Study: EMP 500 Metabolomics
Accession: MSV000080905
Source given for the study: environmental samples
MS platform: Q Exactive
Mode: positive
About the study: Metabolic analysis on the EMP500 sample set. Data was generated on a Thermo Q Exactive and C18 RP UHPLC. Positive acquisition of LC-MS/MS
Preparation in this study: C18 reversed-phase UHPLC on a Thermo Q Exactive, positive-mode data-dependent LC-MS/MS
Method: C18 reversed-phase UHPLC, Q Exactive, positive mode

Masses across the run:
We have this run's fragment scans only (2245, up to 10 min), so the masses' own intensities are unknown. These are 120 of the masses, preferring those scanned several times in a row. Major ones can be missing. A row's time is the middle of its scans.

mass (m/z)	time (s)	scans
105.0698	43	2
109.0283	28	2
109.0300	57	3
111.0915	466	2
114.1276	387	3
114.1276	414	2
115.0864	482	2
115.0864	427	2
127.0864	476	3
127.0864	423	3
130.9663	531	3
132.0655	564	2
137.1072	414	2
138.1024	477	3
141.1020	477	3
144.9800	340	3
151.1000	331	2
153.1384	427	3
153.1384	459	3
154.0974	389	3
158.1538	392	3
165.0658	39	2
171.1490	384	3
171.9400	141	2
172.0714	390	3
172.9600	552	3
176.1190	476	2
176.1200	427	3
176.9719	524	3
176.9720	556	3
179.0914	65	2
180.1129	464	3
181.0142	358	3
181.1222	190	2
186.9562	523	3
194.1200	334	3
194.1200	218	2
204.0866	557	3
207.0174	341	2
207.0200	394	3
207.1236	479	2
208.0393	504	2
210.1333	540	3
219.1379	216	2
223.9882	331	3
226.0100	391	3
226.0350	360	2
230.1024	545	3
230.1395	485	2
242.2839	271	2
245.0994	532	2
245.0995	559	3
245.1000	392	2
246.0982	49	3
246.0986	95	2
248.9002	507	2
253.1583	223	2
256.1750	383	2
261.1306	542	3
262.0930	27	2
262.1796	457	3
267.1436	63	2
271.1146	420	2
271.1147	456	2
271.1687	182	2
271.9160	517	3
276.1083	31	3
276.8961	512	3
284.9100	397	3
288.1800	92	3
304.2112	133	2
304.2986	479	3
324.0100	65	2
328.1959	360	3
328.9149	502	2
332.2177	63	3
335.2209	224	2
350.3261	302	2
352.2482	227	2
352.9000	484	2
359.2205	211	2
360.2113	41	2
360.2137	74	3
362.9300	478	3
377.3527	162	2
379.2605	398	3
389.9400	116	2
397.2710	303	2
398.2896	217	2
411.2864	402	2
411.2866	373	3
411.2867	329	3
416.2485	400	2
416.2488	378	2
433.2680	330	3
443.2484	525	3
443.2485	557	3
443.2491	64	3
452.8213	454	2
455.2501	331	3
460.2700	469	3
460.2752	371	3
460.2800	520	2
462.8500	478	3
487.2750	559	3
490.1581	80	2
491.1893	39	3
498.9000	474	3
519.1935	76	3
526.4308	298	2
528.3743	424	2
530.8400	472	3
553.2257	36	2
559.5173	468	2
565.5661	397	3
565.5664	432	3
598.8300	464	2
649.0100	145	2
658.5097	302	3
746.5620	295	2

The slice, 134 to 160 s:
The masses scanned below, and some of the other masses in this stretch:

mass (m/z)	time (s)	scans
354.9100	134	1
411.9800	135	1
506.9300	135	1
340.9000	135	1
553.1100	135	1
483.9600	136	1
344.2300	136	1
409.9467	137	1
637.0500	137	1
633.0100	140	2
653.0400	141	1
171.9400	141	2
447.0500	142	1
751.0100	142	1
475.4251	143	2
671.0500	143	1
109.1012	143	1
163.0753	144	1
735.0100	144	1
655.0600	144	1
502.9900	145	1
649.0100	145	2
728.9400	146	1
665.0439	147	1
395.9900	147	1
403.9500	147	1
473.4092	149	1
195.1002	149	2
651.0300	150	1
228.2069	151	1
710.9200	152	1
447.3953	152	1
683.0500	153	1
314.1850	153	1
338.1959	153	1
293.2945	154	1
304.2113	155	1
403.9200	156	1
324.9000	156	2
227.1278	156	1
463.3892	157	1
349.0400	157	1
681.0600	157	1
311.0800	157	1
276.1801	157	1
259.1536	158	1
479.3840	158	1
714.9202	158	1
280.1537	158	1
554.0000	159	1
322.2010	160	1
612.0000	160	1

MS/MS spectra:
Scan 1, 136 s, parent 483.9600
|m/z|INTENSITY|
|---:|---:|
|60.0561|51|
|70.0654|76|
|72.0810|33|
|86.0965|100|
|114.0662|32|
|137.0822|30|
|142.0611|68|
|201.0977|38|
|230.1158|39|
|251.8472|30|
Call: Low-mass fragments fit 86.0965 C5H12N+, 72.0810 C4H10N+, 70.0654 C4H8N+. Possible markers: 86.0965 (leucine or isoleucine immonium), 70.0654 (proline immonium). No confident formula. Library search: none.

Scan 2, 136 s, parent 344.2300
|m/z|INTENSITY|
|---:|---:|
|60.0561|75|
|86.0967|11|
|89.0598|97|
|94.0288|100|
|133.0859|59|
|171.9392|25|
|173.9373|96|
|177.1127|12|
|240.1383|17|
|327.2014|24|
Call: Low-mass fragments fit 94.0288 C5H4NO+, 89.0598 C4H9O2+, 86.0967 C5H12N+. Possible markers: 89.0598 (polyethylene glycol unit). No confident formula. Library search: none.

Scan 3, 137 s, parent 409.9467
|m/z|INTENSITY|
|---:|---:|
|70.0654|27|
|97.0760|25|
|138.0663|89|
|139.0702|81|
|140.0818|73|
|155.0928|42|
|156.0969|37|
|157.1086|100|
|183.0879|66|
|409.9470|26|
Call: Low-mass fragments fit 140.0818 C6H10N3O+, 97.0760 C5H9N2+, 70.0654 C4H8N+. Possible markers: 70.0654 (proline immonium). No confident formula. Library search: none.

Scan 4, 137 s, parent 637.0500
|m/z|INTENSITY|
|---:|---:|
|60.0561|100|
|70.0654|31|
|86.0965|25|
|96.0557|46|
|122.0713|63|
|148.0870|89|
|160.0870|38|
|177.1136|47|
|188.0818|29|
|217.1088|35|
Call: Low-mass fragments fit 86.0965 C5H12N+, 70.0654 C4H8N+. Possible markers: 86.0965 (leucine or isoleucine immonium), 70.0654 (proline immonium). No confident formula. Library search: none.

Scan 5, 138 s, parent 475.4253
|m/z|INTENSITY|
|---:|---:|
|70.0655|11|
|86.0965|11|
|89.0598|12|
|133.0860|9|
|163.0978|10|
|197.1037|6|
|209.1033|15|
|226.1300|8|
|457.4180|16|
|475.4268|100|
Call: Low-mass fragments fit 133.0860 C6H13O3+, 89.0598 C4H9O2+, 86.0965 C5H12N+, 70.0655 C4H8N+. Possible markers: 133.0860 (polyethylene glycol unit), 89.0598 (polyethylene glycol unit), 86.0965 (leucine or isoleucine immonium). No confident formula. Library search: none.

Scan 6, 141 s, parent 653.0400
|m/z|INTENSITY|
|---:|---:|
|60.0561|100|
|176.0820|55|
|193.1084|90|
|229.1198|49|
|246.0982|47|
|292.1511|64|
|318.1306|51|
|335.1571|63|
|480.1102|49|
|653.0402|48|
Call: No confident formula. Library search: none.

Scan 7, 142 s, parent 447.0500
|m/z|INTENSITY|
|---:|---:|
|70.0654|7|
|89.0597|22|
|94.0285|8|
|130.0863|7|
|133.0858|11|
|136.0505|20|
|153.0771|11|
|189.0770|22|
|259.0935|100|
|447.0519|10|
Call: Low-mass fragments fit 130.0863 C6H12NO2+, 89.0597 C4H9O2+, 70.0654 C4H8N+. Possible markers: 89.0597 (polyethylene glycol unit). No confident formula. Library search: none.

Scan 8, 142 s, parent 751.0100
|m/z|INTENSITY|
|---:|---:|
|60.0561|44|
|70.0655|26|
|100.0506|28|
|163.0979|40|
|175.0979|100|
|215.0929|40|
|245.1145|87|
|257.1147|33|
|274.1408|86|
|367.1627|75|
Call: Low-mass fragments fit 70.0655 C4H8N+. Possible markers: 70.0655 (proline immonium). No confident formula. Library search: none.

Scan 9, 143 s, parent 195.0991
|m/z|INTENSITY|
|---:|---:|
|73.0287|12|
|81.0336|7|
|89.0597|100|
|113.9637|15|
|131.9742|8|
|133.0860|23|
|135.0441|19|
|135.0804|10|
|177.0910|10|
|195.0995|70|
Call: Tentative composition C9H16NaO3+. The call may need more than this one scan. (p = 0.72).
Peak formulas, by exact mass:
  73.0287 = C3H5O2+
  81.0336 = C5H5O+
  89.0597 = C4H9O2+
  133.0860 = C6H13O3+ (C3H3Na lost)
  135.0804 = C9H11O+
  195.0995 = C9H16NaO3+ (precursor)

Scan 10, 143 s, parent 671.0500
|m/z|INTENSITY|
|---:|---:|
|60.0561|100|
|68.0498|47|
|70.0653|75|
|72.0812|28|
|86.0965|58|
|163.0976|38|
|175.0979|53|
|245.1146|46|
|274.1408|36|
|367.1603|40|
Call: Low-mass fragments fit 86.0965 C5H12N+, 72.0812 C4H10N+, 70.0653 C4H8N+, 68.0498 C4H6N+. Possible markers: 86.0965 (leucine or isoleucine immonium), 70.0653 (proline immonium). No confident formula. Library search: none.

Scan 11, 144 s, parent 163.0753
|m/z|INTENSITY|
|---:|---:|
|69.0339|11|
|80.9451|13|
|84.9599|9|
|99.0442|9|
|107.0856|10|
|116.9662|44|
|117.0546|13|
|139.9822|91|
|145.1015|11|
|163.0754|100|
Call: Tentative composition C10H11O2+. Much of the strong signal is not assigned to this ion.

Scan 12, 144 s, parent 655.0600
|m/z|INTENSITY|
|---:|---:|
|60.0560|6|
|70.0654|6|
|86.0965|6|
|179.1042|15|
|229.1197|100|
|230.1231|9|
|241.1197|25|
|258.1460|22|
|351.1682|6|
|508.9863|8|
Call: Low-mass fragments fit 86.0965 C5H12N+, 70.0654 C4H8N+. No confident formula. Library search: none.

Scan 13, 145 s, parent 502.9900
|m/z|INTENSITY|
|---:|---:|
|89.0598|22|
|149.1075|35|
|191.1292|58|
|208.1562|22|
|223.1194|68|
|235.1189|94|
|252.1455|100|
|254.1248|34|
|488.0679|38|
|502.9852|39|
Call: Low-mass fragments fit 149.1075 C9H13N2+, 89.0598 C4H9O2+. Possible markers: 89.0598 (polyethylene glycol unit). No confident formula. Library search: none.

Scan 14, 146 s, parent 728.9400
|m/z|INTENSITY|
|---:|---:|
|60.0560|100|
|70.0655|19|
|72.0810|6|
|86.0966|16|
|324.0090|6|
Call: Low-mass fragments fit 86.0966 C5H12N+, 72.0810 C4H10N+, 70.0655 C4H8N+. Possible markers: 86.0966 (leucine or isoleucine immonium), 70.0655 (proline immonium). No confident formula. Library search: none.

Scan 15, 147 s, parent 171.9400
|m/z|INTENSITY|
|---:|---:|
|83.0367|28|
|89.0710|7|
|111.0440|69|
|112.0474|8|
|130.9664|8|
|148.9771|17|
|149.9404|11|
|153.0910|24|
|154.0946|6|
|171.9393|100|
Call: No confident formula. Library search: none.

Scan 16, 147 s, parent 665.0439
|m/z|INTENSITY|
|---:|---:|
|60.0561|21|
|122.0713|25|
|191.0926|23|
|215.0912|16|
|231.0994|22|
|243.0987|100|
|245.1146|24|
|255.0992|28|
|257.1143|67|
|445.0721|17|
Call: Low-mass fragments fit 122.0713 C6H8N3+. No confident formula. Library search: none.

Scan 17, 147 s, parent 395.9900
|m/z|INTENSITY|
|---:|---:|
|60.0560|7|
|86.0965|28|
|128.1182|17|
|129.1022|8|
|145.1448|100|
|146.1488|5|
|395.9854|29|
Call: Low-mass fragments fit 145.1448 C6H17N4+, 128.1182 C6H14N3+, 86.0965 C5H12N+. Possible markers: 86.0965 (leucine or isoleucine immonium). No confident formula. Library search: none.

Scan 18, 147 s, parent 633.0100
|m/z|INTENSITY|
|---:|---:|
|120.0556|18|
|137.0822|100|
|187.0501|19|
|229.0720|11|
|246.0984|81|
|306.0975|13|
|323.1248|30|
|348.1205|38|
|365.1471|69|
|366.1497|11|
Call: Low-mass fragments fit 120.0556 C6H6N3+. No confident formula. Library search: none.

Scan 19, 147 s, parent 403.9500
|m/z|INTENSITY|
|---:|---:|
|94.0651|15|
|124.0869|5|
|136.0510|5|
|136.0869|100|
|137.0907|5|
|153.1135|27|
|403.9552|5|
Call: Low-mass fragments fit 153.1135 C7H13N4+, 124.0869 C6H10N3+, 94.0651 C6H8N+. No confident formula. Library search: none.

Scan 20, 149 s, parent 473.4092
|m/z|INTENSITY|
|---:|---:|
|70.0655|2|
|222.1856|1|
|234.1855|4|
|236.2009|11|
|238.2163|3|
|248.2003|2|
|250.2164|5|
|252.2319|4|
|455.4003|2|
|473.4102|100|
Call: Tentative composition C30H53N2O2+. (p = 0.81).
Peak formulas, by exact mass:
  70.0655 = C4H8N+
  222.1856 = C14H24NO+
  234.1855 = C15H24NO+
  236.2009 = C15H26NO+
  238.2163 = C15H28NO+
  248.2003 = C16H26NO+
  250.2164 = C16H28NO+
  252.2319 = C16H30NO+
  455.4003 = C30H51N2O+ (H2O lost)
  473.4102 = C30H53N2O2+ (precursor)

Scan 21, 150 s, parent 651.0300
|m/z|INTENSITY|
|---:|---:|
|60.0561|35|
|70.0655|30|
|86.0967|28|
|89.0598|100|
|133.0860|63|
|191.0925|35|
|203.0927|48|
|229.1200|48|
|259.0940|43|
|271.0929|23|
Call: Low-mass fragments fit 133.0860 C6H13O3+, 89.0598 C4H9O2+, 86.0967 C5H12N+, 70.0655 C4H8N+. Possible markers: 133.0860 (polyethylene glycol unit), 89.0598 (polyethylene glycol unit), 86.0967 (leucine or isoleucine immonium). No confident formula. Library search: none.

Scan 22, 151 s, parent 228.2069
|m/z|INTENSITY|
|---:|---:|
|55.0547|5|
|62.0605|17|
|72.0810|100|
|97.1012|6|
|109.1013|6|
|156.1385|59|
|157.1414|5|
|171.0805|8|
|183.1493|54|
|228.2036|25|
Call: The ion is C12H26N3O+. (p = 0.92).
Peak formulas, by exact mass:
  55.0547 = C4H7+
  62.0605 = C2H8NO+
  72.0810 = C4H10N+
  97.1012 = C7H13+
  109.1013 = C8H13+
  156.1385 = C9H18NO+ (C3H8N2 lost)
  183.1493 = C10H19N2O+ (C2H7N lost)

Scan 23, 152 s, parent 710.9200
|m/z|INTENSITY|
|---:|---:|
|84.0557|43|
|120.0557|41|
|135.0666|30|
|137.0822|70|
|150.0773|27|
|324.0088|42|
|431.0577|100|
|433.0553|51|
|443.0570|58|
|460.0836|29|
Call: No confident formula. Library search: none.

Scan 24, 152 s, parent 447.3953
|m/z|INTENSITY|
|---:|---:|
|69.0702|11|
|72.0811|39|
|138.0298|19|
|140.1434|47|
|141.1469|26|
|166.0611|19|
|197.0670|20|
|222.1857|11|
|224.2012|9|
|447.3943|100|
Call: Low-mass fragments fit 140.1434 C9H18N+, 72.0811 C4H10N+, 69.0702 C5H9+. No confident formula. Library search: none.

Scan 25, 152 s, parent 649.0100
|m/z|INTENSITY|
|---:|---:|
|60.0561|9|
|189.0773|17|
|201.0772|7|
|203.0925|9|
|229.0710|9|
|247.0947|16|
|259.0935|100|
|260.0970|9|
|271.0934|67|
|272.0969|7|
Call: No confident formula. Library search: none.

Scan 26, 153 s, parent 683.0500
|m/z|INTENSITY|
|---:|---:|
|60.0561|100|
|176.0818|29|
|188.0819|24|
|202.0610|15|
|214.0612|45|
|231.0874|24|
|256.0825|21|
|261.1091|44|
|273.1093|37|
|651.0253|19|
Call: Mass differences fit CH4O to 651.0253. No confident formula. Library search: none.

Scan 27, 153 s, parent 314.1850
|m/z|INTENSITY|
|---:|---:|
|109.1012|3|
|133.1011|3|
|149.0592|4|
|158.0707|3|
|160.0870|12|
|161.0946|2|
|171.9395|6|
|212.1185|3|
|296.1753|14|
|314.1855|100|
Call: Mass differences fit H2O to 296.1753. Low-mass fragments fit 158.0707 C9H8N3+, 133.1011 C10H13+, 109.1012 C8H13+. No confident formula. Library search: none.

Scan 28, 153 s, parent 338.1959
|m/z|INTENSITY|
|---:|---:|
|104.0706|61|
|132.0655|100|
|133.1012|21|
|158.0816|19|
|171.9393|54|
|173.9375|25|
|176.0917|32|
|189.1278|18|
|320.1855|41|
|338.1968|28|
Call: The ion is C18H28NO5+. (p = 1.00).
Peak formulas, by exact mass:
  104.0706 = C4H10NO2+
  132.0655 = C5H10NO3+
  133.1012 = C10H13+
  158.0816 = C7H12NO3+
  176.0917 = C7H14NO4+
  189.1278 = C13H17O+
  320.1855 = C18H26NO4+ (H2O lost)
  338.1968 = C18H28NO5+ (precursor)

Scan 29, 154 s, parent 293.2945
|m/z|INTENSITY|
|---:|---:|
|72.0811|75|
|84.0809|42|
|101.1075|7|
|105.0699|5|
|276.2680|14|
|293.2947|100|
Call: Tentatively CC(C)=CCCC(C)=CCCC(C)=CCNCCCCN (C19H36N2, [M+H]+). (p = 0.65).
Ranked candidates for C19H36N2 [M+H]+:
  CC(C)=CCCC(C)=CCCC(C)=CCNCCCCN: 65%
  other: 35%
Peak formulas, by exact mass:
  72.0811 = C4H10N+
  84.0809 = C5H10N+
  101.1075 = C5H13N2+
  105.0699 = C8H9+
  276.2680 = C19H34N+ (NH3 lost)
  293.2947 = C19H37N2+ (precursor)

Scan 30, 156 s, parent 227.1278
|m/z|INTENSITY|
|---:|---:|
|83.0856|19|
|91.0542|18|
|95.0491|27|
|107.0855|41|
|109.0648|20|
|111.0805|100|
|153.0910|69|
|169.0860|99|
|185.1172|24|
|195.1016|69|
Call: The ion is C12H19O4+. (p = 1.00). Class: Keto acids and derivatives.
Peak formulas, by exact mass:
  83.0856 = C6H11+
  91.0542 = C7H7+
  95.0491 = C6H7O+
  107.0855 = C8H11+
  109.0648 = C7H9O+
  111.0805 = C7H11O+
  153.0910 = C9H13O2+ (C3H6O2 lost)
  169.0860 = C9H13O3+ (C3H6O lost)
  185.1172 = C10H17O3+ (C2H2O lost)
  195.1016 = C11H15O3+ (CH4O lost)

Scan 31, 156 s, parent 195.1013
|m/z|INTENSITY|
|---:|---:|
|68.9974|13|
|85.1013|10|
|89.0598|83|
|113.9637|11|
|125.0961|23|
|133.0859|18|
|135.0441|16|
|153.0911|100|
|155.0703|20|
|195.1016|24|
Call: The ion is C11H15O3+. (p = 1.00).
Peak formulas, by exact mass:
  68.9974 = C3HO2+
  125.0961 = C8H13O+ (C3H2O2 lost)
  135.0441 = C8H7O2+ (C3H8O lost)
  153.0911 = C9H13O2+ (C2H2O lost)
  155.0703 = C8H11O3+ (C3H4 lost)
  195.1016 = C11H15O3+ (precursor)

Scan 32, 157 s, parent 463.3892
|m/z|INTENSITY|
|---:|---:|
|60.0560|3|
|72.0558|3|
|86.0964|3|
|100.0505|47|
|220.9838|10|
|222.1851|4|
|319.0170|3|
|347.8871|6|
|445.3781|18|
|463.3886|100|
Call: Mass differences fit H2O to 445.3781. Low-mass fragments fit 100.0505 C3H6N3O+, 86.0964 C5H12N+. No confident formula. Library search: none.

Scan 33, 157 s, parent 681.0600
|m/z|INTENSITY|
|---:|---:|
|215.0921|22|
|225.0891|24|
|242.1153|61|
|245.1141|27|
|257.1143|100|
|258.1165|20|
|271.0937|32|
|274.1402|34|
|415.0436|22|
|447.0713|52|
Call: No confident formula. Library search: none.

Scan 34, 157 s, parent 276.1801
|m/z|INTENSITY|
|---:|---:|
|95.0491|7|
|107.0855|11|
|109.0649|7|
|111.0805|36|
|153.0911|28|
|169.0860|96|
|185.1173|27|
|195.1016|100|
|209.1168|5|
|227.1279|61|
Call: C13H26NO5+; most likely C13H22O5 as [M+NH4]+. No structure assigned. (p = 0.99).
Peak formulas, by exact mass:
  95.0491 = C6H7O+
  107.0855 = C8H11+
  109.0649 = C7H9O+
  111.0805 = C7H11O+
  185.1173 = C10H17O3+ (C3H9NO2 lost)
  195.1016 = C11H15O3+
  209.1168 = C12H17O3+
  227.1279 = C12H19O4+

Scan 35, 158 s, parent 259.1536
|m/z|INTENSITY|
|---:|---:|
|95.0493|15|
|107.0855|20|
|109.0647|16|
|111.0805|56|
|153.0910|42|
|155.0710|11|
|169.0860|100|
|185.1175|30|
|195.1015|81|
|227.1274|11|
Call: Comes out with scan 34, and the two masses fit one molecule, C13H22O5, as [M+NH4]+ there and [M+H]+ here. That would make the ion C13H23O5+.
Peak formulas, by exact mass:
  95.0493 = C6H7O+
  107.0855 = C8H11+
  109.0647 = C7H9O+
  111.0805 = C7H11O+
  153.0910 = C9H13O2+
  155.0710 = C8H11O3+
  169.0860 = C9H13O3+ (C4H10O2 lost)
  185.1175 = C10H17O3+ (C3H6O2 lost)
  195.1015 = C11H15O3+
  227.1274 = C12H19O4+ (CH4O lost)

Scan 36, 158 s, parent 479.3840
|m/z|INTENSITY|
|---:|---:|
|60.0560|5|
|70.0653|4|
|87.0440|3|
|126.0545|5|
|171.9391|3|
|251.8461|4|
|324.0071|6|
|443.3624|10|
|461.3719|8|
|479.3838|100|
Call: Tentative composition C28H51N2O4+. (p = 0.83).
Ranked candidates for C28H50N2O4 [M+H]+:
  OC12CCCCCCC3CCN4CCCC(O)(CCCCCCC5CCN(CCC1)C2O5)C4O3: 20%
  CC(CCC(=O)NCCN(C)C)C1CCC2C3C(O)CC4CC(O)CCC4(C)C3CC(O)C12C: 12%
  Putrescine-CA, CC(CCC(=O)NCCCCN)C1CCC2C3C(O)CC4CC(O)CCC4(C)C3CC(O)C12C: 5%
  CC(CCC(=O)NCCCCN)C1CCC2C3C(O)C(O)C4CC(O)CCC4(C)C3CCC12C (in silico): 4%
  other: 59%
Peak formulas, by exact mass:
  70.0653 = C4H8N+
  87.0440 = C4H7O2+
  126.0545 = C6H8NO2+
  443.3624 = C28H47N2O2+ (2 H2O lost)
  461.3719 = C28H49N2O3+ (H2O lost)
  479.3838 = C28H51N2O4+ (precursor)

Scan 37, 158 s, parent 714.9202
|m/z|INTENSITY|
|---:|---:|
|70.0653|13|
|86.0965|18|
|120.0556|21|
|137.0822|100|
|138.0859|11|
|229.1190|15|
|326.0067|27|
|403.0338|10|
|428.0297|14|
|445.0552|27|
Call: Low-mass fragments fit 120.0556 C6H6N3+, 86.0965 C5H12N+, 70.0653 C4H8N+. Possible markers: 86.0965 (leucine or isoleucine immonium). No confident formula. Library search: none.

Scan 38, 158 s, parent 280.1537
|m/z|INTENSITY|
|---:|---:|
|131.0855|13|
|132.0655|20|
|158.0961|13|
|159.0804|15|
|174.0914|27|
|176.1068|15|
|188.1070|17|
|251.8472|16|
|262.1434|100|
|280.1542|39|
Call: The ion is C15H22NO4+. (p = 0.99).
Peak formulas, by exact mass:
  131.0855 = C10H11+
  132.0655 = C5H10NO3+
  158.0961 = C11H12N+
  159.0804 = C11H11O+
  174.0914 = C11H12NO+
  176.1068 = C11H14NO+
  188.1070 = C12H14NO+ (C3H8O3 lost)
  262.1434 = C15H20NO3+ (H2O lost)
  280.1542 = C15H22NO4+ (precursor)

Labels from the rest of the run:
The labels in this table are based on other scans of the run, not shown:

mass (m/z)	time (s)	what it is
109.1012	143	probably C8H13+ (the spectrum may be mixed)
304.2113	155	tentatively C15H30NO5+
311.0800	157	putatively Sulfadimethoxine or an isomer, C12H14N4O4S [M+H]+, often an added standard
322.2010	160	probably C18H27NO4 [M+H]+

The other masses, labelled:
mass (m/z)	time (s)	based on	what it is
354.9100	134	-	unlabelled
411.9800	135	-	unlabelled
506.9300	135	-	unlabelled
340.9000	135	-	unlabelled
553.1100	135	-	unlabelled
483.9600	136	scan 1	unlabelled
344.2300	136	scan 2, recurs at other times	unlabelled (perhaps background, or a peak's tail)
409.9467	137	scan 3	unlabelled
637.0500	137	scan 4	unlabelled
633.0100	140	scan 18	unlabelled
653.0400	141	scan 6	unlabelled
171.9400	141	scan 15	unlabelled
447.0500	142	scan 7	unlabelled
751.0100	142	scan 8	unlabelled
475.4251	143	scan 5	unlabelled
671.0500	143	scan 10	unlabelled
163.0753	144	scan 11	tentatively C10H11O2+ (the spectrum may be mixed)
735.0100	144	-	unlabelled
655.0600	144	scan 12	unlabelled
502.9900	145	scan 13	unlabelled
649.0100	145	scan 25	unlabelled
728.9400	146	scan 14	unlabelled
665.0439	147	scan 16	unlabelled
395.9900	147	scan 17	unlabelled
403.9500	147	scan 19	unlabelled
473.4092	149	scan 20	tentatively C30H53N2O2+
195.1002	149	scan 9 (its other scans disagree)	tentatively C9H16NaO3+
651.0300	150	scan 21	unlabelled
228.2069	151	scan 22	C12H26N3O+
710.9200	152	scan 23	unlabelled
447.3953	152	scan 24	unlabelled
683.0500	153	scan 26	unlabelled
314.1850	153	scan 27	unlabelled
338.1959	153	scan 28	C18H28NO5+
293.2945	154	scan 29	tentatively CC(C)=CCCC(C)=CCCC(C)=CCNCCCCN, C19H36N2 [M+H]+
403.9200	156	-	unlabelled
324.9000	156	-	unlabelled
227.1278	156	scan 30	C12H19O4+
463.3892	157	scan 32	unlabelled
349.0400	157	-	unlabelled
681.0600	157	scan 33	unlabelled
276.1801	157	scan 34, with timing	probably [M+NH4]+ of the molecule that gives 259.1536 (C13H22O5)
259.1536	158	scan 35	probably C13H22O5 [M+H]+
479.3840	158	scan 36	tentatively C28H51N2O4+
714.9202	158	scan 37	unlabelled
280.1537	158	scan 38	C15H22NO4+
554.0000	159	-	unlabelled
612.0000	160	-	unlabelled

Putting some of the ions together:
- At 158 s, 2 masses probably come from one molecule, C13H22O5: 259.1536 [M+H]+ and 276.1801 [M+NH4]+.